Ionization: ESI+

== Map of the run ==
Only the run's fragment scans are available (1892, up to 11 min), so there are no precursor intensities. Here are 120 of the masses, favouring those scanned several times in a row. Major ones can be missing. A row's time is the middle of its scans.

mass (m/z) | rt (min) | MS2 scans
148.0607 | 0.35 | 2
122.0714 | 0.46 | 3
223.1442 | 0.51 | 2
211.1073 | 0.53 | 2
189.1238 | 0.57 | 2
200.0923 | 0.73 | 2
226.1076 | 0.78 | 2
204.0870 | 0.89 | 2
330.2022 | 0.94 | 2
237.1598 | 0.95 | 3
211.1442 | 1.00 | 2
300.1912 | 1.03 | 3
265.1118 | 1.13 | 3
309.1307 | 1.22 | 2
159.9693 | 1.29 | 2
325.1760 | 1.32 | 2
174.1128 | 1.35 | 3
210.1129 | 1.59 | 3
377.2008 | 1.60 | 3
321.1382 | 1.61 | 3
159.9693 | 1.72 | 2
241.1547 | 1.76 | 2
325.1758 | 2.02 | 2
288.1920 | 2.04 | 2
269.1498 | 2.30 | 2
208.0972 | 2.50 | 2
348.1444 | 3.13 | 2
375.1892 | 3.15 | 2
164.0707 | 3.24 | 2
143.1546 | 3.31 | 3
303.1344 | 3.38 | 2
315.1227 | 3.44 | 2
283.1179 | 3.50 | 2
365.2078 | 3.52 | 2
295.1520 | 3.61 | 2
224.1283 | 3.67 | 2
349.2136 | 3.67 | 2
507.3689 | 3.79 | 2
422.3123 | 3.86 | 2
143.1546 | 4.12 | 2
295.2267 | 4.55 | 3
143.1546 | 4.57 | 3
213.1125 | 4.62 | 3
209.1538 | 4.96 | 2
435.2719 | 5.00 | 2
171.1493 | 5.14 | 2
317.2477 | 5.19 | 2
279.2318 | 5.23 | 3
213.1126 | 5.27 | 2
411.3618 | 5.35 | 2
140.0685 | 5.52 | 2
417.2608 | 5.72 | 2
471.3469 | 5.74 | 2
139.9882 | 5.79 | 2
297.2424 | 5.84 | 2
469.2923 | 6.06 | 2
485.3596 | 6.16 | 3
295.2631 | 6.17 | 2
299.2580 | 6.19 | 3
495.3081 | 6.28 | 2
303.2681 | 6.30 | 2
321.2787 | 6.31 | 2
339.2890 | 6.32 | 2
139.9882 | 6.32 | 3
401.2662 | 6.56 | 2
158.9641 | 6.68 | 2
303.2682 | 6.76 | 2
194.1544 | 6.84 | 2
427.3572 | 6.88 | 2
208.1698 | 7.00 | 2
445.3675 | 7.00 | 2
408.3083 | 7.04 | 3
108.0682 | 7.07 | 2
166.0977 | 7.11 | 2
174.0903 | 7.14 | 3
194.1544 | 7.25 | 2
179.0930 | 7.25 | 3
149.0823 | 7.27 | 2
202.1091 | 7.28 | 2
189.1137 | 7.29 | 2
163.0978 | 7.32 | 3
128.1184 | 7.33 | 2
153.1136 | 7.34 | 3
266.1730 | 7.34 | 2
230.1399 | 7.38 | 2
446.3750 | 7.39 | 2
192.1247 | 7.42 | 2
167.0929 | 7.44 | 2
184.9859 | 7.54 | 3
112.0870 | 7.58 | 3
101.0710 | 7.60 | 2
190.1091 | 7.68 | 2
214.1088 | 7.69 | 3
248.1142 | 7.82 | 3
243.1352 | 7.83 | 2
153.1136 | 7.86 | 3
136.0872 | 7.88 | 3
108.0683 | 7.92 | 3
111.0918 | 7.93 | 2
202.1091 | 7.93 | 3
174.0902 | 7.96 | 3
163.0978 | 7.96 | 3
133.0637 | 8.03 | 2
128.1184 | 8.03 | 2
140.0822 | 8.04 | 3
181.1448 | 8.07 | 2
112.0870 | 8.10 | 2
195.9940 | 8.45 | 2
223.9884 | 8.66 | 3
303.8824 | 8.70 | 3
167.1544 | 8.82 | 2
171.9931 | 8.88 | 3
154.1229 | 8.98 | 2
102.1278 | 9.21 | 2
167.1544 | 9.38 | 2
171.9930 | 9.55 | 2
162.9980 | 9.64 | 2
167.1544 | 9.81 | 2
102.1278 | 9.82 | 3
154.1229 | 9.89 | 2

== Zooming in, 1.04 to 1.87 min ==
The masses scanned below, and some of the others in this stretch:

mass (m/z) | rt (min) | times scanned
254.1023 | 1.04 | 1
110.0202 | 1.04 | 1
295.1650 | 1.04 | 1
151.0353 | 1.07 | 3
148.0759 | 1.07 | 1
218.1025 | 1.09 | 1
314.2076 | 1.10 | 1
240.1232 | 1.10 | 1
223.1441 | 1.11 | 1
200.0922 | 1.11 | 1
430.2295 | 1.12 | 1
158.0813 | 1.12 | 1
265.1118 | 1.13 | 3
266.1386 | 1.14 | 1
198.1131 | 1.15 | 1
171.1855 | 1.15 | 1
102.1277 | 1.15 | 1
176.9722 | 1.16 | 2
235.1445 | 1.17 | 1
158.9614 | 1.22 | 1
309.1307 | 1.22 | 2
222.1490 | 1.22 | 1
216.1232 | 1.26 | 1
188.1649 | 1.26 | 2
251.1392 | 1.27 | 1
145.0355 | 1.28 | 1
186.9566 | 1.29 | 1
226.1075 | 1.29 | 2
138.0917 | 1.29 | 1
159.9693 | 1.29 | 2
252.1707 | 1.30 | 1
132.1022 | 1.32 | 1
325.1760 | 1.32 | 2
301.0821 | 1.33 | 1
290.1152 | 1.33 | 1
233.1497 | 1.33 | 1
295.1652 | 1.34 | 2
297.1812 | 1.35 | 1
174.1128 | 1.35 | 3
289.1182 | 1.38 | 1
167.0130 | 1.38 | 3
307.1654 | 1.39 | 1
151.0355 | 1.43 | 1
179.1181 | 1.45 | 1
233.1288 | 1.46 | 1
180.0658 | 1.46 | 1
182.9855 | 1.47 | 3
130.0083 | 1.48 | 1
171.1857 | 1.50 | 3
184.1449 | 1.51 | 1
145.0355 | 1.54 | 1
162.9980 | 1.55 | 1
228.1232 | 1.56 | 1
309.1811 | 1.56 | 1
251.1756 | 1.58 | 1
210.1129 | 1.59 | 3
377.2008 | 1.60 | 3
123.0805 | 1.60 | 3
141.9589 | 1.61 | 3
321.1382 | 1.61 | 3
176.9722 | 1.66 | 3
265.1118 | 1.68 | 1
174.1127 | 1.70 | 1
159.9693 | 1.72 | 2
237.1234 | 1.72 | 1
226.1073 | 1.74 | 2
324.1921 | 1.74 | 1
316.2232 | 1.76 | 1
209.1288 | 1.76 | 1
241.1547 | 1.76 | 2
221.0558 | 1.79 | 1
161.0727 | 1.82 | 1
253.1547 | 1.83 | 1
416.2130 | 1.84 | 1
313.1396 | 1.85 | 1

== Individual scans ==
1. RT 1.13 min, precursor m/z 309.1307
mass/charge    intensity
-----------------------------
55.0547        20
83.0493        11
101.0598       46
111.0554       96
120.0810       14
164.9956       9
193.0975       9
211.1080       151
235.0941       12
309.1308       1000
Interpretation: Best ion formula, uncertain: C14H22NaO6+. This ion alone may not settle the call.

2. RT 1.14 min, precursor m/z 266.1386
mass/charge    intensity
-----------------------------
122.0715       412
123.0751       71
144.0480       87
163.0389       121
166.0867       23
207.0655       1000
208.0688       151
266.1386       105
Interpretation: Ion formula C14H20NO4+; adduct and structure open. A better scan would help confirm this.
Assigned peaks:
163.0389: C9H7O3+ (C5H13NO lost)
207.0655: C11H11O4+ (C3H9N lost)
266.1386: C14H20NO4+ precursor

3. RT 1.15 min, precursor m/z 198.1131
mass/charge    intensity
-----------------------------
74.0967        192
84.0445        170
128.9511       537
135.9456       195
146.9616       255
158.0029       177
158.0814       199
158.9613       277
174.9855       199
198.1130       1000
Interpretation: Best ion formula, uncertain: C10H16NO3+. Some main peaks are unassigned, so the spectrum may be mixed.

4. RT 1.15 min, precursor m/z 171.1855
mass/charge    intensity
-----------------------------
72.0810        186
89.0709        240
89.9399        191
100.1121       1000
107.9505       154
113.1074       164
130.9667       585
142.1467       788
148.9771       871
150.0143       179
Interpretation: Likely formula C10H22N2 ([M+H]+, ion C10H23N2+). Some main peaks are unassigned, so the spectrum may be mixed.

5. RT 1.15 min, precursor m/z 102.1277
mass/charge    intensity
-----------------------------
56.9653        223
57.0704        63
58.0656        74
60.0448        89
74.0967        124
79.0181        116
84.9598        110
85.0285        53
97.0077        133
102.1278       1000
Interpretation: Likely formula C6H15N ([M+H]+, ion C6H16N+).

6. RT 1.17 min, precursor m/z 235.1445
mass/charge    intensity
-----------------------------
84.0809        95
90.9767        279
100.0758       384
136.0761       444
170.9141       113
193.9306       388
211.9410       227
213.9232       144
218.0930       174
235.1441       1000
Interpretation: Fragments with one fitting formula: 136.0761 C8H10NO+, 100.0758 C5H10NO+, 84.0809 C5H10N+. Possible markers: 136.0761 (tyrosine immonium), 84.0809 (lysine or pipecolate immonium).

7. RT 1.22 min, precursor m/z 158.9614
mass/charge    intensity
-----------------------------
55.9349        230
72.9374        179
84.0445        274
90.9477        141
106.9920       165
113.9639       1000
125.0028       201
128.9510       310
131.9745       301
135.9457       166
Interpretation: Reads as salt cluster ion.

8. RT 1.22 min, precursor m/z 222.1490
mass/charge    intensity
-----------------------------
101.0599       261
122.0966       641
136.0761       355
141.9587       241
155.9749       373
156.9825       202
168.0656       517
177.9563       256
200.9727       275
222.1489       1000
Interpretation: Best ion formula, uncertain: C13H20NO2+.

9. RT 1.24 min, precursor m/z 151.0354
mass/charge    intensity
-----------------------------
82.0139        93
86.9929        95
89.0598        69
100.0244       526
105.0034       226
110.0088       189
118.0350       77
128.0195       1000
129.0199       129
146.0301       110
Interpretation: Reads as magnesium adduct ion (MgC5H7N2O2+).

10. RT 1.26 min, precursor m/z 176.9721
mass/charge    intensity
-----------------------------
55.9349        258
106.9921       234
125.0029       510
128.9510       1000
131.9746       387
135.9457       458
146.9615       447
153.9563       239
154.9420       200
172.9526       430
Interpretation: Reads as inorganic or metal-containing ion.

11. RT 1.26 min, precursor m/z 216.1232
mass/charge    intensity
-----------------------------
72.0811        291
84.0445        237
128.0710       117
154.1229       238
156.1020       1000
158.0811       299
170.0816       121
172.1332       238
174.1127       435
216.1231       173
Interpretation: Likely formula C10H17NO4 ([M+H]+, ion C10H18NO4+).
Assigned peaks:
72.0811: C4H10N+ (C6H8O4 lost)
84.0445: C4H6NO+ (C6H12O3 lost)
128.0710: C6H10NO2+ (C4H8O2 lost)
154.1229: C9H16NO+ (CH2O3 lost)
156.1020: C8H14NO2+ (C2H4O2 lost)
158.0811: C7H12NO3+ (C3H6O lost)
170.0816: C8H12NO3+ (C2H6O lost)
172.1332: C9H18NO2+ (CO2 lost)
174.1127: C8H16NO3+ (C2H2O lost)
216.1231: C10H18NO4+ precursor

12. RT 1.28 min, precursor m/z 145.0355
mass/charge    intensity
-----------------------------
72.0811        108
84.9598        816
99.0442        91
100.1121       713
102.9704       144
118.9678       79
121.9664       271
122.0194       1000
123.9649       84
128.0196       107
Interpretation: Fragments with one fitting formula: 99.0442 C5H7O2+.

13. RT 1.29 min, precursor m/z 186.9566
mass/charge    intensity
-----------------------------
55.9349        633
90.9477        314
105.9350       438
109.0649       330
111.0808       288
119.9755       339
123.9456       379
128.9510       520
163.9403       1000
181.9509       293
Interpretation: Reads as inorganic or metal-containing ion.

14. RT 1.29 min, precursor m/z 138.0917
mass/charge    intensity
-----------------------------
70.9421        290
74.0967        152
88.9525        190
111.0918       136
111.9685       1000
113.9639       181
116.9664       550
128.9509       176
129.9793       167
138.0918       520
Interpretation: Best ion formula, uncertain: C8H12NO+. The call may need more than this one scan. Some main peaks are unassigned, so the spectrum may be mixed.

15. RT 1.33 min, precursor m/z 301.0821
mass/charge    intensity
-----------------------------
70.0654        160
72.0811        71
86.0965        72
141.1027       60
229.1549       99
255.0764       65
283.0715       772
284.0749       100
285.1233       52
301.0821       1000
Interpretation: Likely formula C15H12N2O5 ([M+H]+, ion C15H13N2O5+).
Structure candidates for C15H12N2O5 [M+H]+, most likely first:
CN(C)c1ccc2nc3c(C(=O)O)cc(=O)c(O)c-3oc2c1: 45%
CC(=O)c1cc(N=Nc2ccc(O)c(C(=O)O)c2)ccc1O: 9%
5-[[4-(carboxymethyl)phenyl]diazenyl]-2-hydroxybenzoic acid, O=C(O)Cc1ccc(N=Nc2ccc(O)c(C(=O)O)c2)cc1: 7%
none of these: 39%
Assigned peaks:
255.0764: C14H11N2O3+ (CH2O2 lost)
283.0715: C15H11N2O4+ (H2O lost)
301.0821: C15H13N2O5+ precursor

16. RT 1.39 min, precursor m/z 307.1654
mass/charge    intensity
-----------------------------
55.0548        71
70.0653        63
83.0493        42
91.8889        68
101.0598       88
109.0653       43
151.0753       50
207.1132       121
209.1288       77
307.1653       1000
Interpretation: Likely formula C16H22N2O4 ([M+H]+, ion C16H23N2O4+).
Assigned peaks:
55.0548: C4H7+
70.0653: C4H8N+
83.0493: C5H7O+
101.0598: C5H9O2+
109.0653: C7H9O+ (C9H14N2O3 lost)
151.0753: C9H11O2+ (C7H12N2O2 lost)
207.1132: C11H15N2O2+ (C5H8O2 lost)
209.1288: C11H17N2O2+ (C5H6O2 lost)
307.1653: C16H23N2O4+ precursor

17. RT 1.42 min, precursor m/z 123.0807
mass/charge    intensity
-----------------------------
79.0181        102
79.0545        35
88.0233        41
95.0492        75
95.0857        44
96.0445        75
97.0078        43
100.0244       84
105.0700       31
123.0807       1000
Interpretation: Likely formula C8H10O ([M+H]+, ion C8H11O+).

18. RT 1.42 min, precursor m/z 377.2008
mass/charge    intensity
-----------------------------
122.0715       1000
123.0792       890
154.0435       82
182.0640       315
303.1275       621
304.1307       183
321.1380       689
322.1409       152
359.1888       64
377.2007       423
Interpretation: Neutral losses: C4H8 to 321.1380. Ranked ion formulas (unconfirmed): C19H29N4O2S+ 0.77. Top candidate: [M+H]+ of C19H28N4O2S. Under C19H29N4O2S+: assigned product ions: 321.1380 C15H21N4O2S+, 303.1275 C15H19N4OS+, 182.0640 C9H12NOS+, 154.0435 C6H8N3S+, 122.0715 C6H8N3+.

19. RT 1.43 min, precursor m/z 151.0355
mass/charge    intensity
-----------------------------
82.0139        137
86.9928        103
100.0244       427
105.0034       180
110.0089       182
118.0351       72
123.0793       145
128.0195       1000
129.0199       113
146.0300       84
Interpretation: Reads as magnesium adduct ion (MgC5H7N2O2+).

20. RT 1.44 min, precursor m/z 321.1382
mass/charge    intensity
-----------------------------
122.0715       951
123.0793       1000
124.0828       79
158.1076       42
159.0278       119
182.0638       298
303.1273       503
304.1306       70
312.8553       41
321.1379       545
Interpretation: Neutral losses: H2O to 303.1273. Ranked ion formulas (unconfirmed): C15H21N4O2S+ 0.81. Top candidate: [M+H]+ of C15H20N4O2S. Under C15H21N4O2S+: assigned product ions: 303.1273 C15H19N4OS+, 182.0638 C9H12NOS+, 122.0715 C6H8N3+.

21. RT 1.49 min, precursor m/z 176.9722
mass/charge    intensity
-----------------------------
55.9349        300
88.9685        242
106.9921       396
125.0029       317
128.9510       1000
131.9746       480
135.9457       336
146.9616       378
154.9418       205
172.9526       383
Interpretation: Reads as inorganic or metal-containing ion.

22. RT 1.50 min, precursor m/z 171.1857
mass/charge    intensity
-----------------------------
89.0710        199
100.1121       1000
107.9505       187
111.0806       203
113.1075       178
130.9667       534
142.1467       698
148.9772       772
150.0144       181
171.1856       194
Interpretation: Ion formula C10H23N2+; adduct and structure open. A better scan would help confirm this. Some main peaks are unassigned, so the spectrum may be mixed.

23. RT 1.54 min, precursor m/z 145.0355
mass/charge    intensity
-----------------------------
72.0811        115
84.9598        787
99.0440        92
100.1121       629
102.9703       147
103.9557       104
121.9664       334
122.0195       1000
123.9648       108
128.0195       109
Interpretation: Fragments with one fitting formula: 99.0440 C5H7O2+.

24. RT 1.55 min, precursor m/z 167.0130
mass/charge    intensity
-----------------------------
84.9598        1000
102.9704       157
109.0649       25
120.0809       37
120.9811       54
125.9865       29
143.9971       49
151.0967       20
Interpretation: Reads as inorganic or metal-containing ion.

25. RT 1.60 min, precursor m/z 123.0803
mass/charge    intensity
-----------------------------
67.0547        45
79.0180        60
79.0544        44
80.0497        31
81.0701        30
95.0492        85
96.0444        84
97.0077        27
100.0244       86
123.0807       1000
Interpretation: Likely formula C8H10O ([M+H]+, ion C8H11O+).

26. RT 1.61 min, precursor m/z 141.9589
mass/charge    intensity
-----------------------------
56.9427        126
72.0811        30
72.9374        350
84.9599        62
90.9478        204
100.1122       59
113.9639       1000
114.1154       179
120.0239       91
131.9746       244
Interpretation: Reads as inorganic or metal-containing ion.

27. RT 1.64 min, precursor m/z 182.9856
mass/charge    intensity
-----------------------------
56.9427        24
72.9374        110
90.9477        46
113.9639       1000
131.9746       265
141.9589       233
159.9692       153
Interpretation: Reads as inorganic or metal-containing ion.

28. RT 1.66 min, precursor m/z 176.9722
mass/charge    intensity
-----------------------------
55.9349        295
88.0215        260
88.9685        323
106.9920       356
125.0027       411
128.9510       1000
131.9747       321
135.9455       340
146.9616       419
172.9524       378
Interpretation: Reads as inorganic or metal-containing ion.

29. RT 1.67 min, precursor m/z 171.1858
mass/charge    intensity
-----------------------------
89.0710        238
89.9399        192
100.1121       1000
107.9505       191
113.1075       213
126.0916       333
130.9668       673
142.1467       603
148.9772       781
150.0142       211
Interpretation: Likely formula C10H22N2 ([M+H]+, ion C10H23N2+). Some main peaks are unassigned, so the spectrum may be mixed.

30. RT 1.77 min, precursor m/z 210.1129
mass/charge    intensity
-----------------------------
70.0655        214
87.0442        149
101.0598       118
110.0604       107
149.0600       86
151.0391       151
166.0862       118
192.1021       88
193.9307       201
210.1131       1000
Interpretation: Best ion formula, uncertain: C11H16NO3+.
Assigned peaks:
70.0655: C4H8N+ (C7H8O3 lost)
87.0442: C4H7O2+ (C7H9NO lost)
101.0598: C5H9O2+ (C6H7NO lost)
110.0604: C6H8NO+ (C5H8O2 lost)
149.0600: C9H9O2+ (C2H7NO lost)
151.0391: C8H7O3+ (C3H9N lost)
166.0862: C9H12NO2+ (C2H4O lost)
192.1021: C11H14NO2+ (H2O lost)
210.1131: C11H16NO3+ precursor

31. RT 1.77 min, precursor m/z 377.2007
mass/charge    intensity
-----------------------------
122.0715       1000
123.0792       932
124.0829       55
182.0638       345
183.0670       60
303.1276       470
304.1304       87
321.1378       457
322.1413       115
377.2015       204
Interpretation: Neutral losses: C4H8 to 321.1378. Ranked ion formulas (unconfirmed): C19H29N4O2S+ 0.82. Top candidate: [M+H]+ of C19H28N4O2S. Under C19H29N4O2S+: assigned product ions: 321.1378 C15H21N4O2S+, 303.1276 C15H19N4OS+, 182.0638 C9H12NOS+, 122.0715 C6H8N3+.

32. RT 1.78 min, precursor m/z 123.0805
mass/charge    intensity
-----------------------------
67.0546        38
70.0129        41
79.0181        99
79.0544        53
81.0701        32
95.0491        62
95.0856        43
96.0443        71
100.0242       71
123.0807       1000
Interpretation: Likely formula C8H10O ([M+H]+, ion C8H11O+).

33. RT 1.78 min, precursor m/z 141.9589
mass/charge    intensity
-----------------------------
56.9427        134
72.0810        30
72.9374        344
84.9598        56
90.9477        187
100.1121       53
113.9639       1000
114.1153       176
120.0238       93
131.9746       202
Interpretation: Reads as inorganic or metal-containing ion.

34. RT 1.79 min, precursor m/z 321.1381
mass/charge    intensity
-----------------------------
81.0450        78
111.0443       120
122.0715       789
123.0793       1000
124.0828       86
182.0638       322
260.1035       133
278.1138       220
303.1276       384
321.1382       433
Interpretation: Neutral losses: H2O to 303.1276. Ranked ion formulas (unconfirmed): C15H21N4O2S+ 0.80. Top candidate: [M+H]+ of C15H20N4O2S. Under C15H21N4O2S+: peaks explained: 303.1276 C15H19N4OS+, 182.0638 C9H12NOS+, 122.0715 C6H8N3+, 111.0443 C6H7O2+, 81.0450 C4H5N2+.

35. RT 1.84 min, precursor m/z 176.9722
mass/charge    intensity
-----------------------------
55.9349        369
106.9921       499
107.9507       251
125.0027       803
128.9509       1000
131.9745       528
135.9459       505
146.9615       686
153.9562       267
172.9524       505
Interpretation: Reads as inorganic or metal-containing ion.

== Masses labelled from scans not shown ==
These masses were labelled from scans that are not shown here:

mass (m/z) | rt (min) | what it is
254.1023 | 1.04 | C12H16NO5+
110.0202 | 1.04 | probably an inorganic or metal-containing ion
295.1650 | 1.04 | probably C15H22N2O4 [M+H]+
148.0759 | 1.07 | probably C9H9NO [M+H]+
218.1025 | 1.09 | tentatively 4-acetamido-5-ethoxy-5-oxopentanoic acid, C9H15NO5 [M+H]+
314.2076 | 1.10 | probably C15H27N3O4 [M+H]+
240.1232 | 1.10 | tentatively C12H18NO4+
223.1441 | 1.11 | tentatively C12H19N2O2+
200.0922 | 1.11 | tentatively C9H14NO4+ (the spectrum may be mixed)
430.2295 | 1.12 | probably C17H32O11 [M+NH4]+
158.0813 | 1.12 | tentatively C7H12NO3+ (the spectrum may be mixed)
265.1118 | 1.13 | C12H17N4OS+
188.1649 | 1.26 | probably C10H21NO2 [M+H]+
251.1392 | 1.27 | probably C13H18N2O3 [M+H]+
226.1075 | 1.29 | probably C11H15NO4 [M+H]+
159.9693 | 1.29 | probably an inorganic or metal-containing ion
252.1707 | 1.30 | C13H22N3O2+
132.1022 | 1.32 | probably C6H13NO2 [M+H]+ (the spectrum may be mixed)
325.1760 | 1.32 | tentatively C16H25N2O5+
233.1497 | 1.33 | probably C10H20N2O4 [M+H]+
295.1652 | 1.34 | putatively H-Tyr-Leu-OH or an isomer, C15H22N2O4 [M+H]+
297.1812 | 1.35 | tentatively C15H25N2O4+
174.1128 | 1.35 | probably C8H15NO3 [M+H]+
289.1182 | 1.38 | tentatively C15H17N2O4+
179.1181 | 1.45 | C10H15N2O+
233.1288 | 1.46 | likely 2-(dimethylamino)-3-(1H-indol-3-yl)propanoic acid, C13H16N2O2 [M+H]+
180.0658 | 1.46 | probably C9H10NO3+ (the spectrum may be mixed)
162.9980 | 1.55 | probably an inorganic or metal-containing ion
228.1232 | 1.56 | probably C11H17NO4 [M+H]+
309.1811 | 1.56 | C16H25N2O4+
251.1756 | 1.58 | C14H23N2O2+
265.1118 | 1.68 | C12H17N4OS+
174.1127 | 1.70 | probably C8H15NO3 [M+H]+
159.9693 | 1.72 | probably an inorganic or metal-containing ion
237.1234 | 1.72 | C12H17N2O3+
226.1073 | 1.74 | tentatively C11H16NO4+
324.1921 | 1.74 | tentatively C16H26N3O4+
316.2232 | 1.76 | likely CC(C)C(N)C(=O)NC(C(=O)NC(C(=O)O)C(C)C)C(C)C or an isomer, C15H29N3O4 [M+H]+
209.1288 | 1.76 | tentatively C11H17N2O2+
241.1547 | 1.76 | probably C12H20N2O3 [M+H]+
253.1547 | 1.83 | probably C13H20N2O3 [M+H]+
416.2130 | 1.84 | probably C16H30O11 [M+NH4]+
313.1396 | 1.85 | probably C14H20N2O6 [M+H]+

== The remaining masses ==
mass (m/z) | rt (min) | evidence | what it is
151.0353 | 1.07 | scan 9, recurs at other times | probably a magnesium adduct ion (perhaps background, or a peak's tail)
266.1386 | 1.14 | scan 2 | probably C14H20NO4+
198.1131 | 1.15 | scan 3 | tentatively C10H16NO3+ (the spectrum may be mixed)
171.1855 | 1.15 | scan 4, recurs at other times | probably C10H22N2 [M+H]+ (the spectrum may be mixed) (perhaps background, or a peak's tail)
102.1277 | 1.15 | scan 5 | probably C6H15N [M+H]+
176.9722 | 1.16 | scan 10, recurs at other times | probably an inorganic or metal-containing ion (perhaps background, or a peak's tail)
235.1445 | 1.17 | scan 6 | unlabelled
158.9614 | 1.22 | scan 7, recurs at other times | probably a salt cluster ion (perhaps background, or a peak's tail)
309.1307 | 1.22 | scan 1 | tentatively C14H22NaO6+
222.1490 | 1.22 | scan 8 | tentatively C13H20NO2+
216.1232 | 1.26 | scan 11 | probably C10H17NO4 [M+H]+
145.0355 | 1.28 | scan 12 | unlabelled
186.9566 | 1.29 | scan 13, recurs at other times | probably an inorganic or metal-containing ion (perhaps background, or a peak's tail)
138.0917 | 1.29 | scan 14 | tentatively C8H12NO+ (the spectrum may be mixed)
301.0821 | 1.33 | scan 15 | probably C15H12N2O5 [M+H]+
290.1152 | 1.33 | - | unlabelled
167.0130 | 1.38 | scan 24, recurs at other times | probably an inorganic or metal-containing ion (perhaps background, or a peak's tail)
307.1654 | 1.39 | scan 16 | probably C16H22N2O4 [M+H]+
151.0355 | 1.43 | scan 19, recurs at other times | probably a magnesium adduct ion (perhaps background, or a peak's tail)
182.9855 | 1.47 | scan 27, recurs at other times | probably an inorganic or metal-containing ion (perhaps background, or a peak's tail)
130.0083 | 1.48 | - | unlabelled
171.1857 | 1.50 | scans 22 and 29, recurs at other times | probably C10H22N2 [M+H]+ (the spectrum may be mixed) (perhaps background, or a peak's tail)
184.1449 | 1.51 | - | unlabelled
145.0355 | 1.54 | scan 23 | unlabelled
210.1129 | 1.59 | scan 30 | tentatively C11H16NO3+
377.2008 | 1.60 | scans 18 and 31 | unlabelled
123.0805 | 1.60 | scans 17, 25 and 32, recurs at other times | probably C8H10O [M+H]+ (perhaps background, or a peak's tail)
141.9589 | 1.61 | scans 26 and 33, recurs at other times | probably an inorganic or metal-containing ion (perhaps background, or a peak's tail)
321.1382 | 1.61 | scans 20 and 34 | unlabelled
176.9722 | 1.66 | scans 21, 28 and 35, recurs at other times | probably an inorganic or metal-containing ion (perhaps background, or a peak's tail)
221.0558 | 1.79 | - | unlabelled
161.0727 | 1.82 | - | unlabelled